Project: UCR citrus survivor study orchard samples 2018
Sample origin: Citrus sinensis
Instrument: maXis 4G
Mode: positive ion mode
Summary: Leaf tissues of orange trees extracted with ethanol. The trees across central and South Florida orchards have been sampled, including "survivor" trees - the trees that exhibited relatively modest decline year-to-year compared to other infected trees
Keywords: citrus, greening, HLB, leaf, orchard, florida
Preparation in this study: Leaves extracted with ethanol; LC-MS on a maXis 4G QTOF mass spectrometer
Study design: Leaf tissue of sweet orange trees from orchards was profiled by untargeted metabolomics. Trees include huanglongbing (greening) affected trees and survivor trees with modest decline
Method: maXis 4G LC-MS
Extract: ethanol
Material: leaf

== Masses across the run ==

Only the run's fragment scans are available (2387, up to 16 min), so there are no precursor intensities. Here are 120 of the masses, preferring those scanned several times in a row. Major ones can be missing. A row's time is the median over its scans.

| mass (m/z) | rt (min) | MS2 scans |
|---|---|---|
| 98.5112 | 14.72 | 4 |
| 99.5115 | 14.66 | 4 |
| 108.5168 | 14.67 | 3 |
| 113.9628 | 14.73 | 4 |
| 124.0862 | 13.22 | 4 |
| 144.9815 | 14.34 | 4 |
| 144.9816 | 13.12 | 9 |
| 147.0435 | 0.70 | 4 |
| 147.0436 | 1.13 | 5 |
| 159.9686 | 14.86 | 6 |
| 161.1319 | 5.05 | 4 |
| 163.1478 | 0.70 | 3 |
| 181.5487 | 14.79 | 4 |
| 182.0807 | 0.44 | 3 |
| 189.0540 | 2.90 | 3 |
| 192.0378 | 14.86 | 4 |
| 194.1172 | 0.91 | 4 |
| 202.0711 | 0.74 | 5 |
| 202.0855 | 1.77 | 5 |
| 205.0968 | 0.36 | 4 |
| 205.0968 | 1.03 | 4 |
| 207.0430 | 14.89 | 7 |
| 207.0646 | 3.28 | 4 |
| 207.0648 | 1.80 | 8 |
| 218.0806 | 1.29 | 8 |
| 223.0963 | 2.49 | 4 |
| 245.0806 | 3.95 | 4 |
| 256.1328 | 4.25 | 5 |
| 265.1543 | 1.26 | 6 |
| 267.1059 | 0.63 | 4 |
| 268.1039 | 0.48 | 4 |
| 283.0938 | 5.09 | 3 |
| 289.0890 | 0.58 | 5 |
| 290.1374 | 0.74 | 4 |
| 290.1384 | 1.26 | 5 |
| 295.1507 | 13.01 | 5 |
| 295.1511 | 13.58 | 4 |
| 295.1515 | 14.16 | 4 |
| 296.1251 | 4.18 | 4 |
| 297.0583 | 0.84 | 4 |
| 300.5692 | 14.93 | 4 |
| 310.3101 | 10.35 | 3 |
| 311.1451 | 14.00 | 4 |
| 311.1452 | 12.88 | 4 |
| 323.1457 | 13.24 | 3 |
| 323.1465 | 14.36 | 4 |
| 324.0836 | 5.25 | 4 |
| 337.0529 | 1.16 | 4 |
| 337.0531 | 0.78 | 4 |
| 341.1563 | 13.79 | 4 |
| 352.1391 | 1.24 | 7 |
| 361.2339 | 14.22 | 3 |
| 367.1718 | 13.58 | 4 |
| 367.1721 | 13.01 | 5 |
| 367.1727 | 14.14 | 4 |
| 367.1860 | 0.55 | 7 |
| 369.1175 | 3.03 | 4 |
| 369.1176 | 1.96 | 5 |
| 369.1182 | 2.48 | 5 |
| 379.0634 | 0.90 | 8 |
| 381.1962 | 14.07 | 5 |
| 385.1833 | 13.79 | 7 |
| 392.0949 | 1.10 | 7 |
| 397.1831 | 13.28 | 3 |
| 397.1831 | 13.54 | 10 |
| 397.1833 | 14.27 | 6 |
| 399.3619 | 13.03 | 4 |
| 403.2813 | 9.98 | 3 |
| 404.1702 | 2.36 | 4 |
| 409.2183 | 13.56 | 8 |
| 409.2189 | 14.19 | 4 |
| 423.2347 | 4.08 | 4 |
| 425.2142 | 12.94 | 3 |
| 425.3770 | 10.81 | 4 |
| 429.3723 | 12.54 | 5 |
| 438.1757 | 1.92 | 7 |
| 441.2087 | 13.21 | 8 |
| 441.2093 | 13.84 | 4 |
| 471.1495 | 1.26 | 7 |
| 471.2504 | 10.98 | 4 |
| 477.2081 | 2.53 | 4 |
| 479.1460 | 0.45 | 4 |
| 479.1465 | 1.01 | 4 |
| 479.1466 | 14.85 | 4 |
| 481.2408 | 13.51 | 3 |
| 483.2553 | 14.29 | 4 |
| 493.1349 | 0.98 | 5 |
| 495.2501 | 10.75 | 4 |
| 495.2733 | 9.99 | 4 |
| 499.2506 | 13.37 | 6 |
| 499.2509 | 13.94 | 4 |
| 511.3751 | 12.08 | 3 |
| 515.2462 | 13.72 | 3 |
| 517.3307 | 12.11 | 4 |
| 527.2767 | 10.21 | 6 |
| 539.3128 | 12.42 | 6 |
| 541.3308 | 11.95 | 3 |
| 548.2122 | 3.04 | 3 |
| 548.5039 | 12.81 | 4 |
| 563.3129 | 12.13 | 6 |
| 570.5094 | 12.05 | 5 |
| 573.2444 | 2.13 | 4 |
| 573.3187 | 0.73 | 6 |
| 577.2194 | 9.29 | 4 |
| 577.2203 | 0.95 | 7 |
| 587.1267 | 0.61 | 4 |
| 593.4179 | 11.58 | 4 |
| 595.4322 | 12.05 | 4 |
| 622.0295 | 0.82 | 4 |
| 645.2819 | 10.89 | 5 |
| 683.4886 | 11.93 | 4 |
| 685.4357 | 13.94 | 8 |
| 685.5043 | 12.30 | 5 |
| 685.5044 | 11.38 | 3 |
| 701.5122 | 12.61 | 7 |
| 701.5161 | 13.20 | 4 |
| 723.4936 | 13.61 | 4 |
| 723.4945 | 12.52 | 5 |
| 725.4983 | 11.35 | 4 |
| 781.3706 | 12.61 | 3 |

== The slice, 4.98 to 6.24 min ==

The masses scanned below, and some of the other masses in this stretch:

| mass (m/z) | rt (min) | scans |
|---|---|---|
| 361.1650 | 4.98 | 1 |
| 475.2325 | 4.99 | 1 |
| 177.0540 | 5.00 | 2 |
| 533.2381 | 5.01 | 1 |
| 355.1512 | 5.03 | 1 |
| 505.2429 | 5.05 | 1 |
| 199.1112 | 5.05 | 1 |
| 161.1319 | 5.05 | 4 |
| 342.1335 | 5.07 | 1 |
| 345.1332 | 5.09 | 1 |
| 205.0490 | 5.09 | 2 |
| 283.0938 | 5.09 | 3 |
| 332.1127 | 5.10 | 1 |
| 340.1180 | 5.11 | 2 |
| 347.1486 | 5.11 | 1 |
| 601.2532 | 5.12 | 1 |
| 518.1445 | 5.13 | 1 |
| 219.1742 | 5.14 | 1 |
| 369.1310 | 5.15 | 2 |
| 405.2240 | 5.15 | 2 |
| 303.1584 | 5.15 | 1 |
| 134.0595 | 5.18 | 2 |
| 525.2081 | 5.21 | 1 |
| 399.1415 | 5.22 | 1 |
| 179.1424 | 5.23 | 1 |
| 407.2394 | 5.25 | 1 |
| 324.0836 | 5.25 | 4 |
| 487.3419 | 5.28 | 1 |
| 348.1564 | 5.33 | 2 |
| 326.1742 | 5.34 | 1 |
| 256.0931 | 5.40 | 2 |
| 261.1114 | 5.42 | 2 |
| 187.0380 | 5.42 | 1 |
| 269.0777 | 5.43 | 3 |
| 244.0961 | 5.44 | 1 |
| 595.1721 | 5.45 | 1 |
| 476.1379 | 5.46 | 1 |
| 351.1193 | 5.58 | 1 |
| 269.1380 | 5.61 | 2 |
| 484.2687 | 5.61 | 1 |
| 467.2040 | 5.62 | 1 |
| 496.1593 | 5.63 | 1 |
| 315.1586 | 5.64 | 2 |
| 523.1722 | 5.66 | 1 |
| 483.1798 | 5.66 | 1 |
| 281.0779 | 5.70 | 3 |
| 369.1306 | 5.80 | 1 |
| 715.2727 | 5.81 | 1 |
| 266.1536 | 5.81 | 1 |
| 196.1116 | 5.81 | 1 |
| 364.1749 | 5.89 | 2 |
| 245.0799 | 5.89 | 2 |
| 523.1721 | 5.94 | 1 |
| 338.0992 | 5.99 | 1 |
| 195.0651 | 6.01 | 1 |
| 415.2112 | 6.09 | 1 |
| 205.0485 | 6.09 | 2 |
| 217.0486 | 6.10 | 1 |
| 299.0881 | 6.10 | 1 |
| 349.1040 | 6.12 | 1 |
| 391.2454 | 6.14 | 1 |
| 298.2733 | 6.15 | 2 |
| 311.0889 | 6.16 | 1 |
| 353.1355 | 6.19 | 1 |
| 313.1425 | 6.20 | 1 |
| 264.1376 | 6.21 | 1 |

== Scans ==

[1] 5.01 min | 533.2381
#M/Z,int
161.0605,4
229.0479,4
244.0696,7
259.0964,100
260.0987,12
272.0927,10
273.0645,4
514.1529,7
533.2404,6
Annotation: Best ion formula, uncertain: C28H37O10+. This scan alone may not settle the call.

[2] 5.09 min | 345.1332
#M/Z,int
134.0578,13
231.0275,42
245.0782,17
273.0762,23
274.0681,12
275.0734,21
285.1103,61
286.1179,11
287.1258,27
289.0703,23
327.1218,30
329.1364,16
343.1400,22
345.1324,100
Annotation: Best ion formula, uncertain: C19H21O6+.

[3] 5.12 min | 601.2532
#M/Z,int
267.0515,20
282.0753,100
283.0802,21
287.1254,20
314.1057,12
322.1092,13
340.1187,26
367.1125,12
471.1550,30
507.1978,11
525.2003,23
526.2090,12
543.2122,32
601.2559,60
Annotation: Formula candidates: C26H41N4O10S+, score 0.19. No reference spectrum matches.

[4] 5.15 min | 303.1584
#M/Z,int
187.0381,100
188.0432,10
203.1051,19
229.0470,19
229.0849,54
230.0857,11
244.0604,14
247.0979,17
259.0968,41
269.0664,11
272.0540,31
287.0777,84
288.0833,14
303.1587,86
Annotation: The ion is C18H23O4+.

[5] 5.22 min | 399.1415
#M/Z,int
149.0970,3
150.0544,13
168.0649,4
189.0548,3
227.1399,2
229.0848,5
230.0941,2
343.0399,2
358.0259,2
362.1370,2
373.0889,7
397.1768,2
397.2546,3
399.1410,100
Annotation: Best ion formula, uncertain: C20H24NaO7+. This ion alone may not settle the call.

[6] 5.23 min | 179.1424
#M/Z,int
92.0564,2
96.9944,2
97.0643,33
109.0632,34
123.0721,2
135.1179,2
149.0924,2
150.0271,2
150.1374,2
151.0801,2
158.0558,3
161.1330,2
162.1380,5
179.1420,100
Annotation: The ion is C12H19O+. This ion alone may not settle the call.

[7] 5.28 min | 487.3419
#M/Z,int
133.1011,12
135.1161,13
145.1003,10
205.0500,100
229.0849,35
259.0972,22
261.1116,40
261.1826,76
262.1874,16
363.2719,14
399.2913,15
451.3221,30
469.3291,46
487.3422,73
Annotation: Neutral losses: H2O to 469.3291. Fragments with one fitting formula: 145.1003 C11H13+, 135.1161 C10H15+. No formula scored well. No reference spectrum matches.

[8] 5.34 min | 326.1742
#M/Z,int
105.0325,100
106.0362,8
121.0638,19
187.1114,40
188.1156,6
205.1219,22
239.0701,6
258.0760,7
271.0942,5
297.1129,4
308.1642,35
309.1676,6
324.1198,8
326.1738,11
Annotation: The ion is C20H24NO3+.
Peak assignments: m/z 326.1738 precursor | m/z 205.1219 C13H17O2+ (C7H7NO lost) | m/z 187.1114 C13H15O+ (C7H9NO2 lost) | m/z 121.0638 C8H9O+ | m/z 105.0325 C7H5O+

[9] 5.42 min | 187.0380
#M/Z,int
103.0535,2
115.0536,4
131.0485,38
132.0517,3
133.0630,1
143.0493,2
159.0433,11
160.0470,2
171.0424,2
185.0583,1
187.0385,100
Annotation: The ion is C11H7O3+.
Peak assignments: m/z 187.0385 precursor | m/z 159.0433 C10H7O2+ (CO lost) | m/z 143.0493 C10H7O+ (CO2 lost) | m/z 131.0485 C9H7O+ (C2O2 lost) | m/z 115.0536 C9H7+ (C2O3 lost)

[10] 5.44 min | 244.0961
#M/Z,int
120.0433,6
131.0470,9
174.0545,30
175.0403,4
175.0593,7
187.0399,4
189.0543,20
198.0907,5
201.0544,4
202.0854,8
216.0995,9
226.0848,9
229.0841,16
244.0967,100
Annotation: C14H14NO3+; most likely C14H13NO3 as [M+H]+. No structure assigned.
Peak assignments: m/z 244.0967 precursor | m/z 226.0848 C14H12NO2+ (H2O lost) | m/z 202.0854 C12H12NO2+ (C2H2O lost) | m/z 201.0544 C12H9O3+ (C2H5N lost) | m/z 198.0907 C13H12NO+ (CH2O2 lost) | m/z 189.0543 C11H9O3+ (C3H5N lost) | m/z 174.0545 C10H8NO2+ (C4H6O lost) | m/z 120.0433 C7H6NO+ (C7H8O2 lost)

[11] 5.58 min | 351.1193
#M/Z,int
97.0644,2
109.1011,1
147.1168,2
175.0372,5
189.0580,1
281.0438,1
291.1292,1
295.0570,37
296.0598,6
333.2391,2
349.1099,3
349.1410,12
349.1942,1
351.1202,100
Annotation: Best ion formula, uncertain: C19H20NaO5+.
Peak assignments: m/z 351.1202 precursor | m/z 295.0570 C15H12NaO5+ (C4H8 lost) | m/z 175.0372 C10H7O3+ (C9H13NaO2 lost) | m/z 147.1168 C11H15+ | m/z 97.0644 C6H9O+

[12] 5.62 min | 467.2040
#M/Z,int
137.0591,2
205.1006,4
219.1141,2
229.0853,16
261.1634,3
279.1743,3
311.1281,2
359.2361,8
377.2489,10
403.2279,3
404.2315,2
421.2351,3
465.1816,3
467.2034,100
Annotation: Fragments with one fitting formula: 137.0591 C8H9O2+. No formula scored well. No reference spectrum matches.

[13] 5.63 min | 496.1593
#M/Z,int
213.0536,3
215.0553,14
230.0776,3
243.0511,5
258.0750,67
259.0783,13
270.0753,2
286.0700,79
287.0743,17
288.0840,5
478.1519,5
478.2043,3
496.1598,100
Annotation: C26H26NO9+; most likely C26H25NO9 as [M+H]+. No structure assigned.
Chance of each structure for C26H25NO9 [M+H]+: COc1cc(O)c2c(=O)c3ccc4c(c3n(C)c2c1)OC(CO)C(c1cc(OC)c(O)c(OC)c1)O4 (in silico) (0.14) | other (0.86)
Peak assignments: m/z 496.1598 precursor | m/z 286.0700 C15H12NO5+ | m/z 258.0750 C14H12NO4+

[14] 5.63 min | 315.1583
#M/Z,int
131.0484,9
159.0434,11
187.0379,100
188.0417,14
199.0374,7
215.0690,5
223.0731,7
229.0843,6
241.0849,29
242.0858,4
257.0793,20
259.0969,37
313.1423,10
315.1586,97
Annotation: [M+H]+ of C19H22O4; a weak lead is CC(C)=CCc1c2c(cc3ccc(=O)oc13)CC(C(C)(C)O)O2 or something close to it.
Chance of each structure for C19H22O4 [M+H]+: CC(C)=CCc1c2c(cc3ccc(=O)oc13)CC(C(C)(C)O)O2 (0.37) | CC(C)=CCc1cc2ccc(=O)oc2c2c1OC(C(C)(C)O)C2 (in silico) (0.03) | other (0.60)
Peak assignments: m/z 315.1586 precursor | m/z 257.0793 C15H13O4+ (C4H10 lost) | m/z 241.0849 C15H13O3+ (C4H10O lost) | m/z 229.0843 C14H13O3+ (C5H10O lost) | m/z 215.0690 C13H11O3+ (C6H12O lost) | m/z 199.0374 C12H7O3+ (C7H16O lost) | m/z 187.0379 C11H7O3+ (C8H16O lost) | m/z 159.0434 C10H7O2+ (C9H16O2 lost) | m/z 131.0484 C9H7O+ (C10H16O3 lost)

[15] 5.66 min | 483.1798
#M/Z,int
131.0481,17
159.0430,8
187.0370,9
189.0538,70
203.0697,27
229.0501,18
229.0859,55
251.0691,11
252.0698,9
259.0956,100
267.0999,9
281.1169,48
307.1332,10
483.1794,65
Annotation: C30H27O6+; most likely C30H26O6 as [M+H]+. No structure assigned. Likely class: Coumarins and derivatives.
Peak assignments: m/z 483.1794 precursor | m/z 267.0999 C17H15O3+ | m/z 259.0956 C15H15O4+ | m/z 251.0691 C16H11O3+ | m/z 203.0697 C12H11O3+ | m/z 189.0538 C11H9O3+ | m/z 187.0370 C11H7O3+ | m/z 159.0430 C10H7O2+ | m/z 131.0481 C9H7O+

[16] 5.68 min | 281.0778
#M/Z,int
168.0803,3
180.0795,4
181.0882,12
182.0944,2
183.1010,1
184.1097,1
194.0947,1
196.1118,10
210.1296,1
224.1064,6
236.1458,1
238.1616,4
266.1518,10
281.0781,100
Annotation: Best ion formula, uncertain: C15H14NaO4+. This scan alone may not settle the call.

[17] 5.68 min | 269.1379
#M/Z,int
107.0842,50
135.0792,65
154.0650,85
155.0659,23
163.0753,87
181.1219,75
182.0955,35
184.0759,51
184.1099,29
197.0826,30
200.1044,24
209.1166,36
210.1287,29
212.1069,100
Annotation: Neutral losses: C2H4O2 to 209.1166, C6H10O5 to 107.0842. No formula scored well. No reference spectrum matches.

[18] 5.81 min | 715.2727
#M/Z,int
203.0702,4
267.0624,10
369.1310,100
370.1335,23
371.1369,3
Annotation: The ion is C38H44NaO12+.
Peak assignments: m/z 369.1310 C21H21O6+

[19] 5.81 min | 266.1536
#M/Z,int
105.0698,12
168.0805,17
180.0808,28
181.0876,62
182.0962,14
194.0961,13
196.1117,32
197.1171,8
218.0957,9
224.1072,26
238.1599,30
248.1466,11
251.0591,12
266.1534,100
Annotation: C18H20NO+; most likely C18H19NO as [M+H]+. No structure assigned. This scan alone may not settle the call.
Peak assignments: m/z 266.1534 precursor | m/z 218.0957 C16H12N+ | m/z 196.1117 C14H14N+ (C4H6O lost) | m/z 194.0961 C14H12N+ (C4H8O lost) | m/z 182.0962 C13H12N+ (C5H8O lost) | m/z 181.0876 C13H11N+• | m/z 180.0808 C13H10N+ (C5H10O lost) | m/z 168.0805 C12H10N+ (C6H10O lost) | m/z 105.0698 C8H9+ (C10H11NO lost)

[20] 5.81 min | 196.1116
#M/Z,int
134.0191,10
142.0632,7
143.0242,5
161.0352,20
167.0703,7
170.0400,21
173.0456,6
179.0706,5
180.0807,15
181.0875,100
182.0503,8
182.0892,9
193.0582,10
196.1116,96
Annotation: C14H14N+; most likely C14H13N as [M+H]+. No structure assigned. This scan alone may not settle the call.
Peak assignments: m/z 196.1116 precursor | m/z 181.0875 C13H11N+• | m/z 180.0807 C13H10N+ (CH4 lost)

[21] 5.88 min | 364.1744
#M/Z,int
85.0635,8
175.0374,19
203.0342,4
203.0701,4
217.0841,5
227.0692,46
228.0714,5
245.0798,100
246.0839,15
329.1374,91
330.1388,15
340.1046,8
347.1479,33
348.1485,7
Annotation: [M+NH4]+ of C19H22O6; a weak lead is CC(C)CC(=O)OC1C(O)c2c(ccc3ccc(=O)oc23)OC1(C)C or something close to it.
Chance of each structure for C19H22O6 [M+NH4]+: CC(C)CC(=O)OC1C(O)c2c(ccc3ccc(=O)oc23)OC1(C)C (0.34) | CC(C)CC(=O)OC1c2c(ccc3ccc(=O)oc23)OC(C)(C)C1O (0.08) | CCC(C)C(=O)OC1C(O)c2c(ccc3ccc(=O)oc23)OC1(C)C (0.06) | CCC(C)C(=O)OC1c2c(ccc3ccc(=O)oc23)OC(C)(C)C1O (0.03) | other (0.49)
Peak assignments: m/z 347.1479 C19H23O6+ (NH3 lost) | m/z 329.1374 C19H21O5+ (H2O + NH3 lost) | m/z 245.0798 C14H13O4+ (C5H13NO2 lost) | m/z 217.0841 C13H13O3+ (C6H13NO3 lost) | m/z 203.0701 C12H11O3+ (C7H15NO3 lost) | m/z 175.0374 C10H7O3+ (C9H19NO3 lost) | m/z 85.0635 C5H9O+

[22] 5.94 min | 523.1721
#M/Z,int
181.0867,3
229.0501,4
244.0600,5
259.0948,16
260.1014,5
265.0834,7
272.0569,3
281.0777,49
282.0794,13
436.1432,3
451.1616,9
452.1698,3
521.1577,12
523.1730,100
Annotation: C30H28NaO7+; most likely C30H28O7 as [M+Na]+. No structure assigned. This scan alone may not settle the call.
Peak assignments: m/z 523.1730 precursor | m/z 281.0777 C15H14NaO4+ | m/z 260.1014 C13H17NaO4+• | m/z 259.0948 C15H15O4+

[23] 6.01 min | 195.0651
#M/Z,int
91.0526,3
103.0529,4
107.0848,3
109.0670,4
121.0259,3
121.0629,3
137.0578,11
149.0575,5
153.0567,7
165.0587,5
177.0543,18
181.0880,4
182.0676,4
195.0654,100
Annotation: Best ion formula, uncertain: C10H11O4+.

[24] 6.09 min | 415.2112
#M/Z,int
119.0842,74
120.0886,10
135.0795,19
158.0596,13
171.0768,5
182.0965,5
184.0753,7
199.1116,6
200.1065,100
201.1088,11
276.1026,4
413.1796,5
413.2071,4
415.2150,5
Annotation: Best ion formula, uncertain: C24H31O6+. Much of the strong signal is not assigned to this ion.

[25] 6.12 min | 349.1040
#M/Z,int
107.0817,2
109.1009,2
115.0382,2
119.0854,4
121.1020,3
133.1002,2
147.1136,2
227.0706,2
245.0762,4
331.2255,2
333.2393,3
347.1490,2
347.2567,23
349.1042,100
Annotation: Fragments with one fitting formula: 133.1002 C10H13+, 119.0854 C9H11+, 115.0382 C5H7O3+, 109.1009 C8H13+. No formula scored well. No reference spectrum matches.

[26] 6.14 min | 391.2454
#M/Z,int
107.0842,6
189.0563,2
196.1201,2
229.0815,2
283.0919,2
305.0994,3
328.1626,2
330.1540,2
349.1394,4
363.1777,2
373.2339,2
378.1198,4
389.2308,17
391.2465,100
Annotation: Neutral losses: H2O to 373.2339. No formula scored well. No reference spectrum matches.

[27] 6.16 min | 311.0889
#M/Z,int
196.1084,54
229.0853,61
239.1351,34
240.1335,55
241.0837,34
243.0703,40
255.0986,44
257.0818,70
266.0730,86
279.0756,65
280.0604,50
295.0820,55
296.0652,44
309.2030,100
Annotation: No formula scored well. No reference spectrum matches.

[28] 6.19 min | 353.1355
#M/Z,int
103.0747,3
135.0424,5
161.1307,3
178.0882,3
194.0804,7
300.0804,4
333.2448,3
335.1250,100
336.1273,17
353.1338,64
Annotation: Best ion formula, uncertain: C19H22NaO5+. This ion alone may not settle the call.

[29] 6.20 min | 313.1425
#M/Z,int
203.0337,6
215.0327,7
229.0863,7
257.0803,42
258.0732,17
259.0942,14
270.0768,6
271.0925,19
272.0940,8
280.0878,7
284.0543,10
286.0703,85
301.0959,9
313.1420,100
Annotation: C19H21O4+; most likely C19H20O4 as [M+H]+. No structure assigned.

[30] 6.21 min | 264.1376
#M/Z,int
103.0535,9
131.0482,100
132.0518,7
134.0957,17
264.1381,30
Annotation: The ion is C18H18NO+.
Peak assignments: m/z 264.1381 precursor | m/z 134.0957 C9H12N+ (C9H6O lost) | m/z 131.0482 C9H7O+ (C9H11N lost) | m/z 103.0535 C8H7+ (C10H11NO lost)

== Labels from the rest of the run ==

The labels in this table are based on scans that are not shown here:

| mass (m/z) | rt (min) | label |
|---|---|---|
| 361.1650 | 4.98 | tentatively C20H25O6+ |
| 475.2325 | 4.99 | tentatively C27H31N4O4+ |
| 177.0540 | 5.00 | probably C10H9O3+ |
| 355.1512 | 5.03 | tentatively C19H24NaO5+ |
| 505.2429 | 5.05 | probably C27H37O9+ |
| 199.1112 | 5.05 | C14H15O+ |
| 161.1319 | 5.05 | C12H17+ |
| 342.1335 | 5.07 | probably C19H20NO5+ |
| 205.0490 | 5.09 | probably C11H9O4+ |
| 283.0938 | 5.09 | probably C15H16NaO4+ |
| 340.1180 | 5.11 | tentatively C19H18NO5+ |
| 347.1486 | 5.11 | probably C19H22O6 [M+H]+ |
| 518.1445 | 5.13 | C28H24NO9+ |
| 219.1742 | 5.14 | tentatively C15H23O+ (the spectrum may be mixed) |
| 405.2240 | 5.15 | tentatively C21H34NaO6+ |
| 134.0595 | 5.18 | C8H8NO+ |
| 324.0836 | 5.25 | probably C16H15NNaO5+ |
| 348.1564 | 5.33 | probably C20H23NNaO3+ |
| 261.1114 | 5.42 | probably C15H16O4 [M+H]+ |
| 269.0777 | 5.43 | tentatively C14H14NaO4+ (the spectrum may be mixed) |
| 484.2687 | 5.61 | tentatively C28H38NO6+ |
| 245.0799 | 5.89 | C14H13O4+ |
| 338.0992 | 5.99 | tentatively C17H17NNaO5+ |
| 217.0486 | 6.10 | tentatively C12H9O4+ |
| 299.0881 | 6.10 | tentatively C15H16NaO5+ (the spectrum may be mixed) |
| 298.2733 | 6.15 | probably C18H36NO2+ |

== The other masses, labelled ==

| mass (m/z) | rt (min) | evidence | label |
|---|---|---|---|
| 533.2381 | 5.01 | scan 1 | tentatively C28H37O10+ |
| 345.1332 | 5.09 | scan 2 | tentatively C19H21O6+ |
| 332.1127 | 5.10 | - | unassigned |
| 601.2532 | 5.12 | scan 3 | unassigned |
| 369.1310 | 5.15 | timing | probably [M+Na]+ of the molecule that gives 347.1486 (C19H22O6) |
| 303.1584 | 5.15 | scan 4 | probably C18H23O4+ |
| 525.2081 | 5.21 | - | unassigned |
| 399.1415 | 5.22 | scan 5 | tentatively C20H24NaO7+ |
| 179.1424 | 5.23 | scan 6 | probably C12H19O+ |
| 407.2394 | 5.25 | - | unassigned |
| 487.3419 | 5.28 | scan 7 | unassigned |
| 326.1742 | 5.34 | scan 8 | C20H24NO3+ |
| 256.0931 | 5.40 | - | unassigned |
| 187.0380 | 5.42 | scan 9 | C11H7O3+ |
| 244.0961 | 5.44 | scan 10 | probably C14H13NO3 [M+H]+ |
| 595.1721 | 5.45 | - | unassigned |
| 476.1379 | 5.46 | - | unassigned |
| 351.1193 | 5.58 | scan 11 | tentatively C19H20NaO5+ |
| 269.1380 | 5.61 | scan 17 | unassigned |
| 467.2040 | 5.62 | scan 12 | unassigned |
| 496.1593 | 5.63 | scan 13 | probably C26H25NO9 [M+H]+ |
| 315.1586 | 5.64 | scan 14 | tentatively CC(C)=CCc1c2c(cc3ccc(=O)oc13)CC(C(C)(C)O)O2 or an isomer, C19H22O4 [M+H]+ |
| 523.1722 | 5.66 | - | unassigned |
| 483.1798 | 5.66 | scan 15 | probably C30H26O6 [M+H]+ |
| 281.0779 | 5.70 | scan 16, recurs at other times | tentatively C15H14NaO4+ (perhaps background, or a peak's tail) |
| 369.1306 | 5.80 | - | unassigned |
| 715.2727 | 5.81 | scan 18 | C38H44NaO12+ |
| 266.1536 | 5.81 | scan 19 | probably C18H19NO [M+H]+ |
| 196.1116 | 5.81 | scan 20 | probably C14H13N [M+H]+ |
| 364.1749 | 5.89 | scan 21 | tentatively CC(C)CC(=O)OC1C(O)c2c(ccc3ccc(=O)oc23)OC1(C)C or an isomer, C19H22O6 [M+NH4]+ |
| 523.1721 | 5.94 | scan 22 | probably C30H28O7 [M+Na]+ |
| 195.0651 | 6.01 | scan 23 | tentatively C10H11O4+ |
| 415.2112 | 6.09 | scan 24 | tentatively C24H31O6+ (the spectrum may be mixed) |
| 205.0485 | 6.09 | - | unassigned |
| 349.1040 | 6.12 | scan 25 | unassigned |
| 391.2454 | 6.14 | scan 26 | unassigned |
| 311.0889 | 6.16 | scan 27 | unassigned |
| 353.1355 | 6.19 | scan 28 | tentatively C19H22NaO5+ |
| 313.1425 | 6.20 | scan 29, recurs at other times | probably C19H20O4 [M+H]+ (perhaps background, or a peak's tail) |
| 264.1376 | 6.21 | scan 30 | C18H18NO+ |

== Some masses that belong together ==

- At 5.11 min, 2 masses probably come from one molecule, C19H22O6: 347.1486 [M+H]+ and 369.1310 [M+Na]+.